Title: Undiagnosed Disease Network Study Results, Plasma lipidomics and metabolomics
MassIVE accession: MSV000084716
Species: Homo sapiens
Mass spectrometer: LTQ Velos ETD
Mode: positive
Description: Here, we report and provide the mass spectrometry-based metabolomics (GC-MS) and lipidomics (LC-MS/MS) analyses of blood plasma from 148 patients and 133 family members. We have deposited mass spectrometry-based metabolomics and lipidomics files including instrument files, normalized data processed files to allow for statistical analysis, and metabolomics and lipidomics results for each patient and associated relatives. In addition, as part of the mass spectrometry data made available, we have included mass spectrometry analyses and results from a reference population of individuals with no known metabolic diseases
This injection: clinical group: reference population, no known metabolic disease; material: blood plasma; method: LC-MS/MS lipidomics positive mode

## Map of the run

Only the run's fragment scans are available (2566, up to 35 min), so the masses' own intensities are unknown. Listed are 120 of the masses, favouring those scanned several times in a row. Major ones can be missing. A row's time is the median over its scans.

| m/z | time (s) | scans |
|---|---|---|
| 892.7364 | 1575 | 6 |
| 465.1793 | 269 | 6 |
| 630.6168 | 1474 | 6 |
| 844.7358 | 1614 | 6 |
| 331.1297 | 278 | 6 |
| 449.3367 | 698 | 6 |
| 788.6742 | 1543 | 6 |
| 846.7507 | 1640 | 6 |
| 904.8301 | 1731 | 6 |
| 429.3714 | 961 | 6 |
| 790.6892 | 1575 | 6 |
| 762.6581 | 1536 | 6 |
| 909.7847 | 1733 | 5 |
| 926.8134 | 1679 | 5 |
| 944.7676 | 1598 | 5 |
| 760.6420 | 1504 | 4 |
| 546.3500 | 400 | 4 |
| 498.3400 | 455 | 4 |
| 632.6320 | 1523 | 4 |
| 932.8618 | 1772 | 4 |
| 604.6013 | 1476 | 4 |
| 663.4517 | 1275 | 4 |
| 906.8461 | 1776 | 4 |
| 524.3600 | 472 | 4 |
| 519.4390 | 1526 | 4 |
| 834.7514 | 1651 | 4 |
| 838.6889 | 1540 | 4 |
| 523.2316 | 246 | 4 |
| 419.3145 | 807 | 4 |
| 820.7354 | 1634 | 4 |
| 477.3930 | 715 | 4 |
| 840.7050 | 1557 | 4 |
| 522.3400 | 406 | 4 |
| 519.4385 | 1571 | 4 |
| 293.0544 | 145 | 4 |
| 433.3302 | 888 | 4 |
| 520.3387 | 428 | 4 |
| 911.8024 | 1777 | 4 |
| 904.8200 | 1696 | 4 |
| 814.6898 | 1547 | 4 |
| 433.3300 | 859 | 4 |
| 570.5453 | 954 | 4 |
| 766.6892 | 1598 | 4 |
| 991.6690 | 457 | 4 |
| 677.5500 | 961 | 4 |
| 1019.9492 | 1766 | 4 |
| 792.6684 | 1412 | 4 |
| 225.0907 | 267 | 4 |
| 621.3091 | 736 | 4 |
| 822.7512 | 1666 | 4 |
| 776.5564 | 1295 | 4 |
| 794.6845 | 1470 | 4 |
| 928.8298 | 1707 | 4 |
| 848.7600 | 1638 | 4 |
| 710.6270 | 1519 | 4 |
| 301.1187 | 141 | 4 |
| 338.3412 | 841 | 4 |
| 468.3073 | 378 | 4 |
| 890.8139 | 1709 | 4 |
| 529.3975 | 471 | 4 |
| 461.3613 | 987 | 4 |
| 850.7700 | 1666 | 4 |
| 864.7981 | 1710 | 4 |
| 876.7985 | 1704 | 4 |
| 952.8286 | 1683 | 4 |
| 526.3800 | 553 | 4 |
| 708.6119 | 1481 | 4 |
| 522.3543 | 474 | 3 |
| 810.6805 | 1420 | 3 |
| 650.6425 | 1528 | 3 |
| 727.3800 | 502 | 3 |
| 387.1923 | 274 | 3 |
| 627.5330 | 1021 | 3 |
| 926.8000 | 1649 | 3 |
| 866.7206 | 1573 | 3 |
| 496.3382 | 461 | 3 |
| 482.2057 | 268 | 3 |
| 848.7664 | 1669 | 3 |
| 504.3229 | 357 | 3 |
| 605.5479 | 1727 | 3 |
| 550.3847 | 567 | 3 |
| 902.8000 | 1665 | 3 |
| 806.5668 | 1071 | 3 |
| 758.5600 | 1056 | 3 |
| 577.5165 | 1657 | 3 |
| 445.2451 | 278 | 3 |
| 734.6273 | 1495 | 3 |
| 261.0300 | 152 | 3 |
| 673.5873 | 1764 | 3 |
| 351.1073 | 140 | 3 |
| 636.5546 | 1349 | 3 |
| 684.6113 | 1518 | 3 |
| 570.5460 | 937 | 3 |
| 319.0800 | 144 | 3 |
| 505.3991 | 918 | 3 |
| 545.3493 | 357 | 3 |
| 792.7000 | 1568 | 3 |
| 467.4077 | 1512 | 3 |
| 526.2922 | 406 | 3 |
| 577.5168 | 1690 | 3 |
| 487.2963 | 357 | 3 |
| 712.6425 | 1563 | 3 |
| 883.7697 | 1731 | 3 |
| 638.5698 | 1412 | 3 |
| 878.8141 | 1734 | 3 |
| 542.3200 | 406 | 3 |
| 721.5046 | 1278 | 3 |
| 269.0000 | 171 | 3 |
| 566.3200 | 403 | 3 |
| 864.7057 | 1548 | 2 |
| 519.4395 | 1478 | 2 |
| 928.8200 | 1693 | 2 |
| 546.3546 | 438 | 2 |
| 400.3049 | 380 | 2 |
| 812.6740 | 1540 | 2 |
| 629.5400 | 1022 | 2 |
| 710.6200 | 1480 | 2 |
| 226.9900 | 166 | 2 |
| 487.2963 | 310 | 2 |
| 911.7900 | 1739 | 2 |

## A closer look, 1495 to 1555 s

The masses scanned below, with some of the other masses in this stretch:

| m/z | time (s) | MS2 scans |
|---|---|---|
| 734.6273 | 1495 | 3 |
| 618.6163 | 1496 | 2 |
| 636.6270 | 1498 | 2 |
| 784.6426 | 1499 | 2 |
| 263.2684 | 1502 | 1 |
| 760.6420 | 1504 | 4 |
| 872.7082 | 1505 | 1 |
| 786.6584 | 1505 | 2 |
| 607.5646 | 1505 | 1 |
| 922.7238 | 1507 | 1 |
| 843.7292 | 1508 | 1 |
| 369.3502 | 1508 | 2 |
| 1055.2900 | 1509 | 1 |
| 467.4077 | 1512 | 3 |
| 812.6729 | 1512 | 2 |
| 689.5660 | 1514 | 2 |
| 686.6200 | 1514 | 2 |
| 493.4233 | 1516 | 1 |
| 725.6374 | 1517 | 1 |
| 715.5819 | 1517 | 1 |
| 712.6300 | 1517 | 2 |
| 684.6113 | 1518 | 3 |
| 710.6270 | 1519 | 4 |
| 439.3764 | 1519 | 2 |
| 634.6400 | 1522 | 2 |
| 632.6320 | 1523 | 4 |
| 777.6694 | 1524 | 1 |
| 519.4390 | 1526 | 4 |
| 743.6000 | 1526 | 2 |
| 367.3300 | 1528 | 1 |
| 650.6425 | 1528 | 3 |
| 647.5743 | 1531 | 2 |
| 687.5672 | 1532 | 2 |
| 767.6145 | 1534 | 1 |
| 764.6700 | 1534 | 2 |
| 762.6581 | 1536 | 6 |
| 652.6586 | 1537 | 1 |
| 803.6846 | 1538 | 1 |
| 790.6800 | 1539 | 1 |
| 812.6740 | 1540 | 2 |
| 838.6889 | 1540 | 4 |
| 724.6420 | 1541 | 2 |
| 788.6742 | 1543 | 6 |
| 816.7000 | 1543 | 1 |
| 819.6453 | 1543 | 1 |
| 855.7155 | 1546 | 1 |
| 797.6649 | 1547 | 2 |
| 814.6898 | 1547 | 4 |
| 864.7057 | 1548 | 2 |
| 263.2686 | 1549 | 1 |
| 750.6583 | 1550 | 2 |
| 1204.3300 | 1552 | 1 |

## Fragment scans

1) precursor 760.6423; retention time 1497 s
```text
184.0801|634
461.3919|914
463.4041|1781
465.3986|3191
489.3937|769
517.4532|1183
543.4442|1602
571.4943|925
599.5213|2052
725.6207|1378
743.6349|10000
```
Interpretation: Composition C47H86NO6+; not identified further. A better scan would help confirm this.

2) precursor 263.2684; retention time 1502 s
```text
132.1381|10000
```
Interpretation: Best ion formula, uncertain: C14H35N2O2+. Estimated probability 0.74.
Assigned peaks: m/z 132.1381 C7H18NO+

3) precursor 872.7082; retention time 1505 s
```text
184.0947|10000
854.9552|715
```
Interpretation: Composition C50H99NO8P+; not identified further. A better scan would help confirm this.

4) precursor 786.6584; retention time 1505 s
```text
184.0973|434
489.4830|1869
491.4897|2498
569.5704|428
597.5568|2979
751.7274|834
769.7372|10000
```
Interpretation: Composition C49H88NO6+; not identified further. A better scan would help confirm this. Some main peaks are unassigned, so the spectrum may be mixed.

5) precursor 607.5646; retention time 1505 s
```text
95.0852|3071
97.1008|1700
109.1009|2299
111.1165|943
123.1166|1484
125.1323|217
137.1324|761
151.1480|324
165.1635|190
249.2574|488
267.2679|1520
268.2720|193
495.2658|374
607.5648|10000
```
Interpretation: Composition C39H75O4+; not identified further. Estimated probability 1.00.
Assigned peaks: m/z 95.0852 C7H11+; m/z 97.1008 C7H13+; m/z 109.1009 C8H13+; m/z 111.1165 C8H15+; m/z 123.1166 C9H15+; m/z 125.1323 C9H17+; m/z 137.1324 C10H17+; m/z 151.1480 C11H19+; m/z 165.1635 C12H21+; m/z 249.2574 C18H33+; m/z 267.2679 C18H35O+; m/z 607.5648 C39H75O4+ (precursor)

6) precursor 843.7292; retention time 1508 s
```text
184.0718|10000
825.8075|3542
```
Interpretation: Level 3: SM 44:1;O2 | C49H99N2O6P | [M+H]+.

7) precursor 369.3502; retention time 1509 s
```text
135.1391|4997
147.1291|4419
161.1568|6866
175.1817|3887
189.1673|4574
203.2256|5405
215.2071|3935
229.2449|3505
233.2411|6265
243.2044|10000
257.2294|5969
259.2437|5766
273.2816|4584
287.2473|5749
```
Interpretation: Composition C27H45+; not identified further. A better scan would help confirm this. Some main peaks are unassigned, so the spectrum may be mixed.

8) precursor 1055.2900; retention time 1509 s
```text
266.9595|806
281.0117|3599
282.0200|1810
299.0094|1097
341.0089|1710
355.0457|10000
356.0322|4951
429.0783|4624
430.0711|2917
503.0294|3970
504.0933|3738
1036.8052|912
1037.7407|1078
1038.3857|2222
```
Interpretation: Reads as siloxane background ion. A better scan would help confirm this. Estimated probability 0.88.

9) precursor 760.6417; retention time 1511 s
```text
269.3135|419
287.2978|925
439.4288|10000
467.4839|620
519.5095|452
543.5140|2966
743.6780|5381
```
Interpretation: Best ion formula, uncertain: C47H86NO6+. Estimated probability 0.56.
Assigned peaks: m/z 439.4288 C32H55+; m/z 543.5140 C37H67O2+

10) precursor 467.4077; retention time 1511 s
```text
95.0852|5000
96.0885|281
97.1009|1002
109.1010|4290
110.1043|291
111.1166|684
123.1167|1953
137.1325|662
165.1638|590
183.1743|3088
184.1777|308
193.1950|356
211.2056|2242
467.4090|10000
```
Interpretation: Best ion formula, uncertain: C29H55O4+.
Assigned peaks: m/z 95.0852 C7H11+; m/z 97.1009 C7H13+; m/z 109.1010 C8H13+; m/z 111.1166 C8H15+; m/z 123.1167 C9H15+; m/z 137.1325 C10H17+; m/z 165.1638 C12H21+; m/z 183.1743 C12H23O+; m/z 193.1950 C14H25+; m/z 211.2056 C14H27O+; m/z 467.4090 C29H55O4+ (precursor)

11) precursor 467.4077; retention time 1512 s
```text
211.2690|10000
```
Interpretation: Best ion formula, uncertain: C29H55O4+. A better scan would help confirm this.

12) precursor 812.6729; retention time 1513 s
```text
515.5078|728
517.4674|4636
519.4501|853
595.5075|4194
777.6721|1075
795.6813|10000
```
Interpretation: Best ion formula, uncertain: C51H90NO6+. A better scan would help confirm this.

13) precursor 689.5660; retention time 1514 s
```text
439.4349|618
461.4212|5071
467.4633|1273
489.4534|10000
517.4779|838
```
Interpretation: Composition C41H78NaO6+; not identified further. A better scan would help confirm this.

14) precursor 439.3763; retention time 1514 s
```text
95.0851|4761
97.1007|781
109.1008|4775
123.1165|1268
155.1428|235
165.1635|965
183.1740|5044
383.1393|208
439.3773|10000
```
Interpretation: Best ion formula, uncertain: C27H51O4+. May be an in-source fragment. Estimated probability 0.80.
Assigned peaks: m/z 95.0851 C7H11+; m/z 97.1007 C7H13+; m/z 109.1008 C8H13+; m/z 123.1165 C9H15+; m/z 155.1428 C10H19O+; m/z 165.1635 C12H21+; m/z 183.1740 C12H23O+; m/z 439.3773 C27H51O4+ (precursor)

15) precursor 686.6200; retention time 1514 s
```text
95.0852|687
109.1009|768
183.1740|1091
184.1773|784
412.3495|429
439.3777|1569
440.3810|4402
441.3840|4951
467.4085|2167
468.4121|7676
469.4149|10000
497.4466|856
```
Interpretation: Fragments with one fitting formula: 109.1009 C8H13+, 95.0852 C7H11+.

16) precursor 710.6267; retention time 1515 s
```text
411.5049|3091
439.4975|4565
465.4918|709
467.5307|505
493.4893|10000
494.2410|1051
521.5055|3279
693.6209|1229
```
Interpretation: Composition C43H84NO6+; not identified further. A better scan would help confirm this.

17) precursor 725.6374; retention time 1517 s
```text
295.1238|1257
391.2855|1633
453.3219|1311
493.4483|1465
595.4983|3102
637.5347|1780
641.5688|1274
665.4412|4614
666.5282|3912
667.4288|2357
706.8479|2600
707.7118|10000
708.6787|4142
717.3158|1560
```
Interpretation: Composition C43H85N2O6+; not identified further. Another ion of the same compound would help confirm this.

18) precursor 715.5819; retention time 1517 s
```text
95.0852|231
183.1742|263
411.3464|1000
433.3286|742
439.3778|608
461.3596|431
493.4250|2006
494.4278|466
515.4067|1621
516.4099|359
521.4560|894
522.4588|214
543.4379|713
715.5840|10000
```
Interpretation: C43H80NaO6+; most likely C43H80O6 as [M+Na]+. No structure assigned. Estimated probability 0.99.
Assigned peaks: m/z 95.0852 C7H11+; m/z 183.1742 C12H23O+; m/z 411.3464 C25H47O4+; m/z 433.3286 C25H46NaO4+; m/z 439.3778 C27H51O4+; m/z 461.3596 C27H50NaO4+; m/z 493.4250 C31H57O4+; m/z 515.4067 C31H56NaO4+; m/z 521.4560 C33H61O4+; m/z 543.4379 C33H60NaO4+; m/z 715.5840 C43H80NaO6+ (precursor)

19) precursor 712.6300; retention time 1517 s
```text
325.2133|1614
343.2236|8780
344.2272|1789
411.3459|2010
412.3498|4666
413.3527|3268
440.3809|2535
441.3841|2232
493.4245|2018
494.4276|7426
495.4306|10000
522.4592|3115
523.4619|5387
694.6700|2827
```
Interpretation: No annotation.

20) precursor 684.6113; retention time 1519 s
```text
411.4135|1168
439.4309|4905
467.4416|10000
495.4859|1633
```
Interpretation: Composition C41H82NO6+; not identified further. A better scan would help confirm this.

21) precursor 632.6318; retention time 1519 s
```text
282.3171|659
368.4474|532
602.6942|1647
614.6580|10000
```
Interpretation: Reads as inorganic or metal-containing ion. Estimated probability 0.80.

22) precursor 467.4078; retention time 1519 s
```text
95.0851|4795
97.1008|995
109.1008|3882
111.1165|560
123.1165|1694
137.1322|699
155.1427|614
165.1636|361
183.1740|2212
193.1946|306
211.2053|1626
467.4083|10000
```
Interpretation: Best ion formula, uncertain: C29H55O4+. Estimated probability 0.66.
Assigned peaks: m/z 95.0851 C7H11+; m/z 97.1008 C7H13+; m/z 109.1008 C8H13+; m/z 111.1165 C8H15+; m/z 123.1165 C9H15+; m/z 137.1322 C10H17+; m/z 155.1427 C10H19O+; m/z 165.1636 C12H21+; m/z 183.1740 C12H23O+; m/z 193.1946 C14H25+; m/z 211.2053 C14H27O+; m/z 467.4083 C29H55O4+ (precursor)

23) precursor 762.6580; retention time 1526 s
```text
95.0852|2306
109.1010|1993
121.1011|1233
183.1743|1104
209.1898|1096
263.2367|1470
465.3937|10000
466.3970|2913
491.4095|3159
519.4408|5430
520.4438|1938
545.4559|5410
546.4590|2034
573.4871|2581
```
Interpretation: triacylglycerol; TG 44:3; C47H84O6; [M+NH4]+.
Assigned peaks: m/z 95.0852 C7H11+; m/z 109.1010 C8H13+; m/z 121.1011 C9H13+; m/z 183.1743 C12H23O+; m/z 209.1898 C14H25O+; m/z 263.2367 C18H31O+; m/z 465.3937 C29H53O4+; m/z 491.4095 C31H55O4+; m/z 519.4408 C33H59O4+; m/z 545.4559 C35H61O4+; m/z 573.4871 C37H65O4+

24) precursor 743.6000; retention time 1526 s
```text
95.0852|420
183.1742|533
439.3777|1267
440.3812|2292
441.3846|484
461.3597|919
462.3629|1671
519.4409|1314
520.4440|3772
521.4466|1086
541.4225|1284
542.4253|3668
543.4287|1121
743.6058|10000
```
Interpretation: Fragments with one fitting formula: 95.0852 C7H11+.

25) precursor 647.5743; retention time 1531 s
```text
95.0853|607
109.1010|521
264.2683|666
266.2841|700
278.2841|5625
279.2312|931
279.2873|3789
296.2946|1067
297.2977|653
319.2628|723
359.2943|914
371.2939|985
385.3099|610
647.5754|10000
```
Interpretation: Fragments with one fitting formula: 109.1010 C8H13+, 95.0853 C7H11+.

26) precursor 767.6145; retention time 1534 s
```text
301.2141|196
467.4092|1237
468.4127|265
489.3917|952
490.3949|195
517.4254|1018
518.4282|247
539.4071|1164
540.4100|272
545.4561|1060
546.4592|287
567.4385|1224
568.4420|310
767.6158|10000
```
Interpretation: Elutes with scan 23, and together they fit one molecule, C47H84O6, as [M+NH4]+ there and [M+Na]+ here. That would make the ion C47H84NaO6+.
Assigned peaks: m/z 301.2141 C18H30NaO2+; m/z 467.4092 C29H55O4+; m/z 517.4254 C33H57O4+; m/z 539.4071 C33H56NaO4+; m/z 545.4561 C35H61O4+; m/z 567.4385 C35H60NaO4+; m/z 767.6158 C47H84NaO6+ (precursor)

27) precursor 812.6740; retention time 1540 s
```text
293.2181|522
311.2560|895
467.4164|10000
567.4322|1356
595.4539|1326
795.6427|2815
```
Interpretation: Composition C51H90NO6+; not identified further.

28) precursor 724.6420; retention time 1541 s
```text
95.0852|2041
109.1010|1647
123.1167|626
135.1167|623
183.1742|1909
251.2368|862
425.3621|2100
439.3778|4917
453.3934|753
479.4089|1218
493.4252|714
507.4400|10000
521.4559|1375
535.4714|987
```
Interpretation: [M+NH4]+ of TG 41:1, C44H82O6 (rule-based lipid annotation).
Assigned peaks: m/z 95.0852 C7H11+; m/z 109.1010 C8H13+; m/z 123.1167 C9H15+; m/z 135.1167 C10H15+; m/z 183.1742 C12H23O+; m/z 251.2368 C17H31O+; m/z 425.3621 C26H49O4+; m/z 439.3778 C27H51O4+; m/z 453.3934 C28H53O4+; m/z 479.4089 C30H55O4+; m/z 493.4252 C31H57O4+; m/z 507.4400 C32H59O4+; m/z 521.4559 C33H61O4+; m/z 535.4714 C34H63O4+

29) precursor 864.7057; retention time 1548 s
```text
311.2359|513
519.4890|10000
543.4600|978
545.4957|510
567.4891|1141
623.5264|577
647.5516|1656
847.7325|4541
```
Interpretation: Best ion formula, uncertain: C55H94NO6+. A better scan would help confirm this.

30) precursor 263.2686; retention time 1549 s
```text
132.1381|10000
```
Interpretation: Best ion formula, uncertain: C14H35N2O2+. Estimated probability 0.74.
Assigned peaks: m/z 132.1381 C7H18NO+

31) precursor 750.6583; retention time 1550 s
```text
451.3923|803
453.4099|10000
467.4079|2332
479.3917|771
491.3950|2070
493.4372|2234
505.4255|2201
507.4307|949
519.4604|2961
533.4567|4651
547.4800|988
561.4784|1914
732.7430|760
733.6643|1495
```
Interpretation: Best ion formula, uncertain: C46H88NO6+.

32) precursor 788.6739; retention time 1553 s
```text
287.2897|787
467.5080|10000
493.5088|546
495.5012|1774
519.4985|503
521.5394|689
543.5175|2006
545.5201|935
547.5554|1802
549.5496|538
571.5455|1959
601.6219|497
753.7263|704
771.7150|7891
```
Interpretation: Best ion formula, uncertain: C49H90NO6+.

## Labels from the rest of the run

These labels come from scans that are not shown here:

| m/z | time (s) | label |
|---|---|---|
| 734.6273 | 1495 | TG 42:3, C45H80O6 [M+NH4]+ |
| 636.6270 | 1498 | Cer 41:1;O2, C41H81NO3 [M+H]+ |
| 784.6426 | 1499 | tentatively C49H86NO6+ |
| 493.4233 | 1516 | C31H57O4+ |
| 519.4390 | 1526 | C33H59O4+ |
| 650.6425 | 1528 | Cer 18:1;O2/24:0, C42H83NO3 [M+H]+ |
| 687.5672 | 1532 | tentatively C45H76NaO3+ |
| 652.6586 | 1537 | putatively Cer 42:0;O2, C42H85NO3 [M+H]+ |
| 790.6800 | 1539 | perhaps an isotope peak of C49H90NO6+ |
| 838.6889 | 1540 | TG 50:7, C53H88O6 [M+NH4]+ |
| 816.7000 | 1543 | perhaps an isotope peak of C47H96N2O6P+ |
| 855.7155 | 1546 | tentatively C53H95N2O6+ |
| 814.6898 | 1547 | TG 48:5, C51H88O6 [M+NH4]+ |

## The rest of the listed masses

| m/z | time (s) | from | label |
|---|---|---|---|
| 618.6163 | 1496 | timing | probably [M+H-H2O]+ of the molecule that gives 636.6270 (Cer 41:1;O2) |
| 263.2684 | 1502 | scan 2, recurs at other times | tentatively C14H35N2O2+ (perhaps background, or a peak's tail) |
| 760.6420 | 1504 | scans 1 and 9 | probably C47H86NO6+ |
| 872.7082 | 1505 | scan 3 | probably C50H99NO8P+ |
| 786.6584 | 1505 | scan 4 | probably C49H88NO6+ (the spectrum may be mixed) |
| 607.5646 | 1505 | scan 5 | C39H75O4+ |
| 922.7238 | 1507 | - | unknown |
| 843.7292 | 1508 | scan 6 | SM 44:1;O2, C49H99N2O6P [M+H]+ |
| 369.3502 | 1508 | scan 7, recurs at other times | probably C27H45+ (the spectrum may be mixed) (perhaps background, or a peak's tail) |
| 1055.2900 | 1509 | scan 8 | probably a siloxane background ion |
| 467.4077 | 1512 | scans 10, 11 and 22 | tentatively C29H55O4+ |
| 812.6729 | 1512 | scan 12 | tentatively C51H90NO6+ |
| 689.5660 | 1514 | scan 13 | probably C41H78NaO6+ |
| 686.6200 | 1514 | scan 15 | unknown |
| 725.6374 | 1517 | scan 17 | probably C43H85N2O6+ |
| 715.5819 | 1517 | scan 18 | probably C43H80O6 [M+Na]+ |
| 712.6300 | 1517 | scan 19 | unknown |
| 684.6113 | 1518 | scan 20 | probably C41H82NO6+ |
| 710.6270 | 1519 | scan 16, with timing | probably [M+NH4]+ of the molecule that gives 715.5819 (C43H80O6) |
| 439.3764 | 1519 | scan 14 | tentatively C27H51O4+ |
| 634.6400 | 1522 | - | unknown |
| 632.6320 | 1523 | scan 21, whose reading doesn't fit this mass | unknown |
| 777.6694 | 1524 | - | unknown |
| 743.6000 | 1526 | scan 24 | unknown |
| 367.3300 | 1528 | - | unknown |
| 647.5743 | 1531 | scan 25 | unknown |
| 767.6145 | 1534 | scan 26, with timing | probably [M+Na]+ of the molecule that gives 762.6581 (TG 44:3) |
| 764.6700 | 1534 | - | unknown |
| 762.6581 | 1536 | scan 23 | TG 44:3, C47H84O6 [M+NH4]+ |
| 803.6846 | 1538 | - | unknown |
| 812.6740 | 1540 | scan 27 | probably C51H90NO6+ |
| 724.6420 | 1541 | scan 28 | TG 41:1, C44H82O6 [M+NH4]+ |
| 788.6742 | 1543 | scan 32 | tentatively C49H90NO6+ |
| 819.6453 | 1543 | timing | probably [M+Na]+ of the molecule that gives 814.6898 (TG 48:5) |
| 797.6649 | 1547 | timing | probably [M+H]+ of the molecule that gives 814.6898 (TG 48:5) |
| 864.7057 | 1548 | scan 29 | tentatively C55H94NO6+ |
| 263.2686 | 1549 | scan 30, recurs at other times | tentatively C14H35N2O2+ (perhaps background, or a peak's tail) |
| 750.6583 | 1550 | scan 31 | tentatively C46H88NO6+ |
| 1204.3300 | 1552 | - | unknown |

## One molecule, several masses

- At 1498 s, 2 masses probably come from one molecule, Cer 41:1;O2 (C41H81NO3): 636.6270 [M+H]+ and 618.6163 [M+H-H2O]+.
- At 1517 s, 2 masses probably come from one molecule, C43H80O6: 715.5819 [M+Na]+ and 710.6270 [M+NH4]+.
- At 1536 s, 2 masses probably come from one molecule, TG 44:3 (C47H84O6): 762.6581 [M+NH4]+ and 767.6145 [M+Na]+.
- At 1547 s, 3 masses probably come from one molecule, TG 48:5 (C51H88O6): 814.6898 [M+NH4]+, 797.6649 [M+H]+ and 819.6453 [M+Na]+.